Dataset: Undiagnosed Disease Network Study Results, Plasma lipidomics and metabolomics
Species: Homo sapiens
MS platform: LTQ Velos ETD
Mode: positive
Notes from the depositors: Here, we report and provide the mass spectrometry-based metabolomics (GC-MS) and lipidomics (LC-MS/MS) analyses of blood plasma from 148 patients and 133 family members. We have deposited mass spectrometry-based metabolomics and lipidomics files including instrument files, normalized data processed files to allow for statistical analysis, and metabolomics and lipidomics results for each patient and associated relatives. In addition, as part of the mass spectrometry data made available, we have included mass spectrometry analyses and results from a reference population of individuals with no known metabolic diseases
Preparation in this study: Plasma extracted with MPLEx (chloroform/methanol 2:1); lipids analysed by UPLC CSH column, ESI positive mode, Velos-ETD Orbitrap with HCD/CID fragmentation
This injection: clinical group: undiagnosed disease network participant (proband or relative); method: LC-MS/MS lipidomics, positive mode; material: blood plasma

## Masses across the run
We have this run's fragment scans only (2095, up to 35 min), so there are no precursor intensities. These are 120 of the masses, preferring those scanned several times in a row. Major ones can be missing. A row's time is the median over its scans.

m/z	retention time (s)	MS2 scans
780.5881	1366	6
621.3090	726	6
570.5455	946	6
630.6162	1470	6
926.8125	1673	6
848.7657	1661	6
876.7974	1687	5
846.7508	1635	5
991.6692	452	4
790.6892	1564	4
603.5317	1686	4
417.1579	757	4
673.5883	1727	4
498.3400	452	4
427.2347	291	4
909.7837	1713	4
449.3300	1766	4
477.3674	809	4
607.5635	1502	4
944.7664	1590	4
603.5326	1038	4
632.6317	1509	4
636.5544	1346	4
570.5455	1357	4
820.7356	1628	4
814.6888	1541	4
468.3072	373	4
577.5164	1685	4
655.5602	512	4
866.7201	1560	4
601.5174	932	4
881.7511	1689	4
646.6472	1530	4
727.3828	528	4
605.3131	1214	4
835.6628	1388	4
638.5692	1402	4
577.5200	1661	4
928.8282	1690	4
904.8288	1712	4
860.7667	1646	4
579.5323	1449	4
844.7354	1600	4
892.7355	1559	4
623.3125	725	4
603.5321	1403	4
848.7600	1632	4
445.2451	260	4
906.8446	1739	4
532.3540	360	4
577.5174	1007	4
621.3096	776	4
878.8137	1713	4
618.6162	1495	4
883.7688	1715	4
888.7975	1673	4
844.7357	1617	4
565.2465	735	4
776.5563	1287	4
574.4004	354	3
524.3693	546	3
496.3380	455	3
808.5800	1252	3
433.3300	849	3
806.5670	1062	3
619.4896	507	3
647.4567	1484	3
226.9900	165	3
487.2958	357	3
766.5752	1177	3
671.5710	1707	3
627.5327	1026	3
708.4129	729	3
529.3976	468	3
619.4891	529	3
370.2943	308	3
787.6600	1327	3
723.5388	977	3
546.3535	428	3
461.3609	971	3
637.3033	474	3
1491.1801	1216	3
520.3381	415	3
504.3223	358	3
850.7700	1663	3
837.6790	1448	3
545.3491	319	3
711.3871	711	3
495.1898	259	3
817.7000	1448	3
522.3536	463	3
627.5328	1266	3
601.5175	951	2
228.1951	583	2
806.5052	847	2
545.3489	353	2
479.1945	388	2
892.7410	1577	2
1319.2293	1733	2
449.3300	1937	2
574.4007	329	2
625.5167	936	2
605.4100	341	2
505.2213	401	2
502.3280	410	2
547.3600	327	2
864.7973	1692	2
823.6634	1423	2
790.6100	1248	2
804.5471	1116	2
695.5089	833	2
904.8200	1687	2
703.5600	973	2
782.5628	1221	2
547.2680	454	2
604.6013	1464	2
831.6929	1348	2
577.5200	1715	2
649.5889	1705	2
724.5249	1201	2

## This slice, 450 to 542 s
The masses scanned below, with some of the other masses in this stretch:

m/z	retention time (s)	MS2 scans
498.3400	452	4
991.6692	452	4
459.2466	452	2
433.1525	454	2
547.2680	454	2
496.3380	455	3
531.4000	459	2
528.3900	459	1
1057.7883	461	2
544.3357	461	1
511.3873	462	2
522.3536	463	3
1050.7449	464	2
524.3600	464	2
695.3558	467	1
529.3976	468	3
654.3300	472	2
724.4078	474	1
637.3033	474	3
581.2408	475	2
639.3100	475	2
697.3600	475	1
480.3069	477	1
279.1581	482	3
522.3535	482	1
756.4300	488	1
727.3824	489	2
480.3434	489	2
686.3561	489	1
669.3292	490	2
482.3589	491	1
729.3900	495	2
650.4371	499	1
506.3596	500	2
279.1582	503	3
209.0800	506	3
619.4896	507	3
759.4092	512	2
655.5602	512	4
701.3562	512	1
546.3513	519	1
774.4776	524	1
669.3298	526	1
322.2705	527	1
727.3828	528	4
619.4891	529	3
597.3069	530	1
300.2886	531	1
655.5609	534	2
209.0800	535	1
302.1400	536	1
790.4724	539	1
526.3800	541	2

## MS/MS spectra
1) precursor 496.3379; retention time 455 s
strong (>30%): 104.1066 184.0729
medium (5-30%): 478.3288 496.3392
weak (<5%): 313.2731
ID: Fragments are those of a lysophosphatidylcholine. Mass fits LPC 16:0, C24H50NO7P, as [M+H]+.
Fragment ions: 496.3392 C24H51NO7P+ (precursor) | 478.3288 C24H49NO6P+ (loss of H2O) | 184.0729 C5H15NO4P+ | 104.1066 C5H14NO+

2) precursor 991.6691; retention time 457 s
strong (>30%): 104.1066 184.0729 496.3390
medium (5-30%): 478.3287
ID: Appears at about the same time as scan 1, and together they fit one molecule, C24H50NO7P, as [M+H]+ there and [2M+H]+ here. So this ion is probably C48H101N2O14P2+.
Fragment ions: 496.3390 C24H51NO7P+ | 184.0729 C5H15NO4P+ | 104.1066 C5H14NO+

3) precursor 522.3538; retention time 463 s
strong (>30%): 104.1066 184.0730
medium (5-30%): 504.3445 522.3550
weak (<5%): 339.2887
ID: lysophosphatidylcholine; LPC 18:1; C26H52NO7P; [M+H]+. Double-bond position and branching are not determined.
Fragment ions: 522.3550 C26H53NO7P+ (precursor) | 504.3445 C26H51NO6P+ (loss of H2O) | 184.0730 C5H15NO4P+ | 104.1066 C5H14NO+

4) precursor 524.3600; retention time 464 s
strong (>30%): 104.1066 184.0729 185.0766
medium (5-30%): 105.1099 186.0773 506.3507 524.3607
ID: Best ion formula, uncertain: C26H53NO7P+. The selected precursor is its M+2 isotope peak. (p = 0.87)

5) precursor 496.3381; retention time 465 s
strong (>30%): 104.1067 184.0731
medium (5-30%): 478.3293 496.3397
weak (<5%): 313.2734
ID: Level 3: LPC 16:0 | C24H50NO7P | [M+H]+.
Fragment ions: 496.3397 C24H51NO7P+ (precursor) | 478.3293 C24H49NO6P+ (loss of H2O) | 184.0731 C5H15NO4P+ | 104.1067 C5H14NO+

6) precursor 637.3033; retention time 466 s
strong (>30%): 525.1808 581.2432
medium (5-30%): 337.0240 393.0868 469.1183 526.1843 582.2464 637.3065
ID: Best ion formula, uncertain: C33H51O8P2+. (p = 0.58).
Fragment ions: 637.3065 C33H51O8P2+ (precursor) | 581.2432 C29H43O8P2+ (loss of C4H8) | 525.1808 C25H35O8P2+ (loss of C8H16) | 469.1183 C21H27O8P2+ (loss of C12H24) | 393.0868 C15H23O8P2+
Chance of each structure for C33H50O8P2 [M+H]+: CC(C)(C)c1ccc(OP2(=O)OCC3(CO2)COP(=O)(Oc2ccc(C(C)(C)C)cc2C(C)(C)C)OC3)c(C(C)(C)C)c1 47% | something else 53%

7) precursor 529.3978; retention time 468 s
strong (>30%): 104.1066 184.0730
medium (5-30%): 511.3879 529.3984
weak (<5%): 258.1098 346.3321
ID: Ranked ion formulas (unconfirmed): C25H58N2O7P+, score 0.18. Losses from the precursor: H2O to 511.3879. By mass alone: 104.1066 C5H14NO+.

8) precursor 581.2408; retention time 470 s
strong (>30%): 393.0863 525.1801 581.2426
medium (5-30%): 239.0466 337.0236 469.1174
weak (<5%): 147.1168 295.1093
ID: Ranked ion formulas (unconfirmed): C29H43O8P2+, score 0.18. Losses from the precursor: C4H8 to 525.1801. By mass alone: 147.1168 C11H15+.

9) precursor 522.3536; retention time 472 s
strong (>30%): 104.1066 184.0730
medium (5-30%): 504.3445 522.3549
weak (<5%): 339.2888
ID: Fragments are those of a lysophosphatidylcholine. Mass fits LPC 18:1, C26H52NO7P, as [M+H]+.
Fragment ions: 522.3549 C26H53NO7P+ (precursor) | 504.3445 C26H51NO6P+ (loss of H2O) | 184.0730 C5H15NO4P+ | 104.1066 C5H14NO+

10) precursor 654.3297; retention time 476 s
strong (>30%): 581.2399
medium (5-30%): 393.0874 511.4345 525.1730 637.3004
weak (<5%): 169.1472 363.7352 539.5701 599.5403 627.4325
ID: Likely formula C33H50O8P2 ([M+NH4]+, ion C33H54NO8P2+). A better scan would help confirm this. (p = 0.75).
Fragment ions: 581.2399 C29H43O8P2+ (loss of C4H11N)
Chance of each structure for C33H50O8P2 [M+NH4]+: CC(C)(C)c1ccc(OP2(=O)OCC3(CO2)COP(=O)(Oc2ccc(C(C)(C)C)cc2C(C)(C)C)OC3)c(C(C)(C)C)c1 28% | something else 72%

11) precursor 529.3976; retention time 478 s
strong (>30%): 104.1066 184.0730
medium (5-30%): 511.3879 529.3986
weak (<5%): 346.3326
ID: Ranked ion formulas (unconfirmed): C32H53N2O4+, score 0.86; C25H58N2O7P+, score 0.11. Top candidate: [M+H]+ of C32H52N2O4. Under C32H53N2O4+: assigned product ions: 511.3879 C32H51N2O3+, 104.1066 C5H14NO+. Losses from the precursor: H2O to 511.3879.

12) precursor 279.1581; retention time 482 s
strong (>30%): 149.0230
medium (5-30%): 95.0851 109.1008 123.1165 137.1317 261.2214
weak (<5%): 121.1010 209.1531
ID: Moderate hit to Dibutyl phthalate, CCCCOC(=O)c1ccccc1C(=O)OCCCC; C16H22O4 as [M+H]+. The formula is firmer than the structure.
Fragment ions: 149.0230 C8H5O3+ (loss of C8H18O) | 137.1317 C10H17+ (loss of C6H6O4) | 123.1165 C9H15+ (loss of C7H8O4) | 121.1010 C9H13+ (loss of C7H10O4) | 109.1008 C8H13+ (loss of C8H10O4) | 95.0851 C7H11+ (loss of C9H12O4)

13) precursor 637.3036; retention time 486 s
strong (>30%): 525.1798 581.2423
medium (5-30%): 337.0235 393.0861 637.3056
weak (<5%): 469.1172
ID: Comes out with scan 10, and the two masses fit one molecule, C33H50O8P2, as [M+NH4]+ there and [M+H]+ here. So this ion is probably C33H51O8P2+.
Fragment ions: 637.3056 C33H51O8P2+ (precursor) | 581.2423 C29H43O8P2+ (loss of C4H8) | 525.1798 C25H35O8P2+ (loss of C8H16) | 393.0861 C15H23O8P2+ | 337.0235 C11H15O8P2+

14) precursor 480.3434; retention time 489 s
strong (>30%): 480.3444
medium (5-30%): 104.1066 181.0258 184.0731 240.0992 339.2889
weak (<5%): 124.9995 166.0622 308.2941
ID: Likely formula C24H50NO6P ([M+H]+, ion C24H51NO6P+). (p = 0.95). Likely class: Glycerophospholipids.
Fragment ions: 480.3444 C24H51NO6P+ (precursor) | 339.2889 C21H39O3+ | 240.0992 C8H19NO5P+ | 184.0731 C5H15NO4P+ | 181.0258 C5H10O5P+ | 166.0622 C5H13NO3P+ | 124.9995 C2H6O4P+ | 104.1066 C5H14NO+

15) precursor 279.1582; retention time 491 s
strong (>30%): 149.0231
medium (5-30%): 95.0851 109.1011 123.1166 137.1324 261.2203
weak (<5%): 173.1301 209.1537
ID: [M+H]+ of C16H22O4; a weak lead is Dibutyl phthalate, CCCCOC(=O)c1ccccc1C(=O)OCCCC or something close to it. (p = 0.51).
Fragment ions: 149.0231 C8H5O3+ (loss of C8H18O) | 137.1324 C10H17+ (loss of C6H6O4) | 123.1166 C9H15+ (loss of C7H8O4) | 109.1011 C8H13+ (loss of C8H10O4) | 95.0851 C7H11+ (loss of C9H12O4)

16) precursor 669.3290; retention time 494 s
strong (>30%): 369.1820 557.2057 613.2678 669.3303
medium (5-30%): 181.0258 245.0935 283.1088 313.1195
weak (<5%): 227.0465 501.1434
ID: Ranked ion formulas (unconfirmed): C34H55O9P2+, score 0.25. Losses from the precursor: C4H8 to 613.2678.

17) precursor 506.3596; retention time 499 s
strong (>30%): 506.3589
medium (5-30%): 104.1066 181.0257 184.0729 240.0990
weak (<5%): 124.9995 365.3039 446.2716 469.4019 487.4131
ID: Likely formula C26H52NO6P ([M+H]+, ion C26H53NO6P+). (p = 0.97).
Fragment ions: 506.3589 C26H53NO6P+ (precursor) | 365.3039 C23H41O3+ | 240.0990 C8H19NO5P+ | 184.0729 C5H15NO4P+ | 181.0257 C5H10O5P+ | 124.9995 C2H6O4P+ | 104.1066 C5H14NO+

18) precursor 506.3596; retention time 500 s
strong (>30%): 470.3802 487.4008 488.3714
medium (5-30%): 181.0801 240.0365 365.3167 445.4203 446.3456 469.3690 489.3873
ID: Ion formula C26H53NO6P+; adduct and structure open. A better scan would help confirm this. Much of the strong signal is not assigned to this ion.

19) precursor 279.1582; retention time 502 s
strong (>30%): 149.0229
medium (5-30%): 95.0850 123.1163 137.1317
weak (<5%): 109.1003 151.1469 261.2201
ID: Likely formula C16H22O4 ([M+H]+, ion C16H23O4+). (p = 0.98). Likely class: Benzene and substituted derivatives.
Fragment ions: 149.0229 C8H5O3+ (loss of C8H18O) | 137.1317 C10H17+ (loss of C6H6O4) | 123.1163 C9H15+ (loss of C7H8O4) | 109.1003 C8H13+ (loss of C8H10O4) | 95.0850 C7H11+ (loss of C9H12O4)

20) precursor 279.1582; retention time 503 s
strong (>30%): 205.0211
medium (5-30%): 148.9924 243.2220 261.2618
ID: Ion formula C16H23O4+; adduct and structure open. A better scan would help confirm this. Much of the strong signal is not assigned to this ion.

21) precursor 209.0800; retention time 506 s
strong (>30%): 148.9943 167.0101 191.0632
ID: Best ion formula, uncertain: C11H13O4+. Much of the strong signal is not assigned to this ion.

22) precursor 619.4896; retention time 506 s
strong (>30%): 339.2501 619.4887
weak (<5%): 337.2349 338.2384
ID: Best ion formula, uncertain: C36H68NaO6+. (p = 0.61).
Fragment ions: 619.4887 C36H68NaO6+ (precursor) | 339.2501 C18H36NaO4+ | 337.2349 C18H34NaO4+

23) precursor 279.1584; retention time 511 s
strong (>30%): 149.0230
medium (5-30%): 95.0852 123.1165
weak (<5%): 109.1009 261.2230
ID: [M+H]+ of C16H22O4; a weak lead is Dibutyl phthalate, CCCCOC(=O)c1ccccc1C(=O)OCCCC or something close to it. (p = 0.51).
Fragment ions: 149.0230 C8H5O3+ (loss of C8H18O) | 123.1165 C9H15+ (loss of C7H8O4) | 109.1009 C8H13+ (loss of C8H10O4) | 95.0852 C7H11+ (loss of C9H12O4)

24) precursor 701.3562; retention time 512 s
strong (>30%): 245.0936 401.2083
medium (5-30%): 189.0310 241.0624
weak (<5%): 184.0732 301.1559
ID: Best ion formula, uncertain: C35H59O10P2+. (p = 0.75).
Fragment ions: 401.2083 C20H34O6P+ | 245.0936 C11H18O4P+ | 241.0624 C11H14O4P+ | 189.0310 C7H10O4P+

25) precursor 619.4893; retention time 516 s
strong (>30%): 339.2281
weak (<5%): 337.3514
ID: Best ion formula, uncertain: C36H68NaO6+. A better scan would help confirm this. (p = 0.80)

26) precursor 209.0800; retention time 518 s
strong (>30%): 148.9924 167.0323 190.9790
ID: Best ion formula, uncertain: C11H13O4+. Much of the strong signal is not assigned to this ion.

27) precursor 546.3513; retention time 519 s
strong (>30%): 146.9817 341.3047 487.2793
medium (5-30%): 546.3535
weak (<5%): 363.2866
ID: Probably LPC 18:0, C26H54NO7P, as [M+Na]+. (p = 0.74).
Fragment ions: 546.3535 C26H54NNaO7P+ (precursor) | 487.2793 C23H45NaO7P+ (loss of C3H9N) | 341.3047 C21H41O3+ | 146.9817 C2H5NaO4P+

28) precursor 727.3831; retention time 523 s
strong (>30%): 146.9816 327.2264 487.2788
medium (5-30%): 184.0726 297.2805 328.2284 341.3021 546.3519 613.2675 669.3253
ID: Unknown.

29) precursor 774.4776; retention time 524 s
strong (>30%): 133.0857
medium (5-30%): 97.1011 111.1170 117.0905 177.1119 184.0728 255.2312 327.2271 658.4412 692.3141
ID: By mass alone: 133.0857 C6H13O3+, 117.0905 C6H13O2+, 111.1170 C8H15+, 97.1011 C7H13+.

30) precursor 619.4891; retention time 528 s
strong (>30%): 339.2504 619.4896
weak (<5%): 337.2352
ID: Best ion formula, uncertain: C36H68NaO6+. (p = 0.72).
Fragment ions: 619.4896 C36H68NaO6+ (precursor) | 339.2504 C18H36NaO4+ | 337.2352 C18H34NaO4+

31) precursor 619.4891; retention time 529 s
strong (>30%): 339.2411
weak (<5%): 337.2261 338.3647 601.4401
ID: Best ion formula, uncertain: C36H68NaO6+. A better scan would help confirm this.

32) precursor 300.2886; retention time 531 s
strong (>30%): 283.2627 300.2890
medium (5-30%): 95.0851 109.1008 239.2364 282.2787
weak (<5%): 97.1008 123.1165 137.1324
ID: [M+H]+ of C18H37NO2; probably Palmitoylethanolamide, CCCCCCCCCCCCCCCC(=O)NCCO or a near isomer. (p = 0.75).
Fragment ions: 300.2890 C18H38NO2+ (precursor) | 283.2627 C18H35O2+ (loss of NH3) | 282.2787 C18H36NO+ (loss of H2O) | 239.2364 C16H31O+ (loss of C2H7NO) | 123.1165 C9H15+ | 109.1008 C8H13+ | 97.1008 C7H13+ | 95.0851 C7H11+

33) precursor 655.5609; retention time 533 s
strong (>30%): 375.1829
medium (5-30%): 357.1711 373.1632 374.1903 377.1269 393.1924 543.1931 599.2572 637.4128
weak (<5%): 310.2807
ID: Best ion formula, uncertain: C38H75N2O6+. A better scan would help confirm this. Much of the strong signal is not assigned to this ion.

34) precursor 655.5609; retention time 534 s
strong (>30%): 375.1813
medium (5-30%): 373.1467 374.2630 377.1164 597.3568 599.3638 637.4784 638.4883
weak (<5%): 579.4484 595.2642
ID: Best ion formula, uncertain: C38H75N2O6+. A better scan would help confirm this. Much of the strong signal is not assigned to this ion.

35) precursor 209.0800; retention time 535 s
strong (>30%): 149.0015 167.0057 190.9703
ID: Best ion formula, uncertain: C11H13O4+. Much of the strong signal is not assigned to this ion.

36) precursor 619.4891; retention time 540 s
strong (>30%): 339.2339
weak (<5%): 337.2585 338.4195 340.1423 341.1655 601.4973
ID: Best ion formula, uncertain: C36H68NaO6+. A better scan would help confirm this.

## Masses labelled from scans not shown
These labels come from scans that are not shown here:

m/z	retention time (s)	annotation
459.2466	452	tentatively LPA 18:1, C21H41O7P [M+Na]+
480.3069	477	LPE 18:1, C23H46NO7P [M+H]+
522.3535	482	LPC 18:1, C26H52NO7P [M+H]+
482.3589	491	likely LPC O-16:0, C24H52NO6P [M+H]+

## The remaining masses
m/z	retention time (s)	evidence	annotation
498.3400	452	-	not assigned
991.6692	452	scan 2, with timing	probably [2M+H]+ of the molecule that gives 496.3380 (LPC 16:0)
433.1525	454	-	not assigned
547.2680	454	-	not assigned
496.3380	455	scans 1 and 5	LPC 16:0, C24H50NO7P [M+H]+
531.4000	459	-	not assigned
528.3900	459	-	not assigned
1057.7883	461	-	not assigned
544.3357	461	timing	probably [M+Na]+ of the molecule that gives 522.3536 (LPC 18:1)
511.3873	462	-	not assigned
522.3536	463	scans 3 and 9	LPC 18:1, C26H52NO7P [M+H]+
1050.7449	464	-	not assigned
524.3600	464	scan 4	perhaps an isotope peak of C26H53NO7P+
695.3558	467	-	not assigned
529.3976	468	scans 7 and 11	not assigned
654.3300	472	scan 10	probably C33H50O8P2 [M+NH4]+
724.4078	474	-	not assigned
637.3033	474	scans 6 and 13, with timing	probably [M+H]+ of the molecule that gives 654.3300 (C33H50O8P2)
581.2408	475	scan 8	not assigned
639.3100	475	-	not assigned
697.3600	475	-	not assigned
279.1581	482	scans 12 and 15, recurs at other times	tentatively Dibutyl phthalate or an isomer, C16H22O4 [M+H]+, usually a lab contaminant (perhaps background, or a peak's tail)
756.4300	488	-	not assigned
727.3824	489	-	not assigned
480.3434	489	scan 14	probably C24H50NO6P [M+H]+
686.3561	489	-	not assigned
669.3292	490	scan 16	not assigned
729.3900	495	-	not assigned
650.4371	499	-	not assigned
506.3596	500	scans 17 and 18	probably C26H52NO6P [M+H]+
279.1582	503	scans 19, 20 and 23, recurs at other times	tentatively Dibutyl phthalate or an isomer, C16H22O4 [M+H]+, usually a lab contaminant (perhaps background, or a peak's tail)
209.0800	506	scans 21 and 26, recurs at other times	tentatively C11H13O4+ (the spectrum may be mixed) (perhaps background, or a peak's tail)
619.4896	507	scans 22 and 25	tentatively C36H68NaO6+
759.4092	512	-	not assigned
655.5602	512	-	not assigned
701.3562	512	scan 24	tentatively C35H59O10P2+
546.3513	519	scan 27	likely LPC 18:0, C26H54NO7P [M+Na]+
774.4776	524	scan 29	not assigned
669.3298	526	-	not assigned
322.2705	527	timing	probably [M+Na]+ of the molecule that gives 300.2886 (likely Palmitoylethanolamide or an isomer)
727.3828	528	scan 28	not assigned
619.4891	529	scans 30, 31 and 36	tentatively C36H68NaO6+
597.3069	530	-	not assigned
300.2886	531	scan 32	likely Palmitoylethanolamide or an isomer, C18H37NO2 [M+H]+
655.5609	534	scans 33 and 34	tentatively C38H75N2O6+ (the spectrum may be mixed)
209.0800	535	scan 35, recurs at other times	tentatively C11H13O4+ (the spectrum may be mixed) (perhaps background, or a peak's tail)
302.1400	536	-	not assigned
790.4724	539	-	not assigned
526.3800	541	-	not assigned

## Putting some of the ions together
- At 455 s, 2 masses probably come from one molecule, LPC 16:0 (C24H50NO7P): 496.3380 [M+H]+ and 991.6692 [2M+H]+.
- At 463 s, 2 masses probably come from one molecule, LPC 18:1 (C26H52NO7P): 522.3536 [M+H]+ and 544.3357 [M+Na]+.
- At 472 s, 2 masses probably come from one molecule, C33H50O8P2: 654.3300 [M+NH4]+ and 637.3033 [M+H]+.
- At 531 s, 2 masses probably come from one molecule, likely Palmitoylethanolamide or an isomer (C18H37NO2): 300.2886 [M+H]+ and 322.2705 [M+Na]+.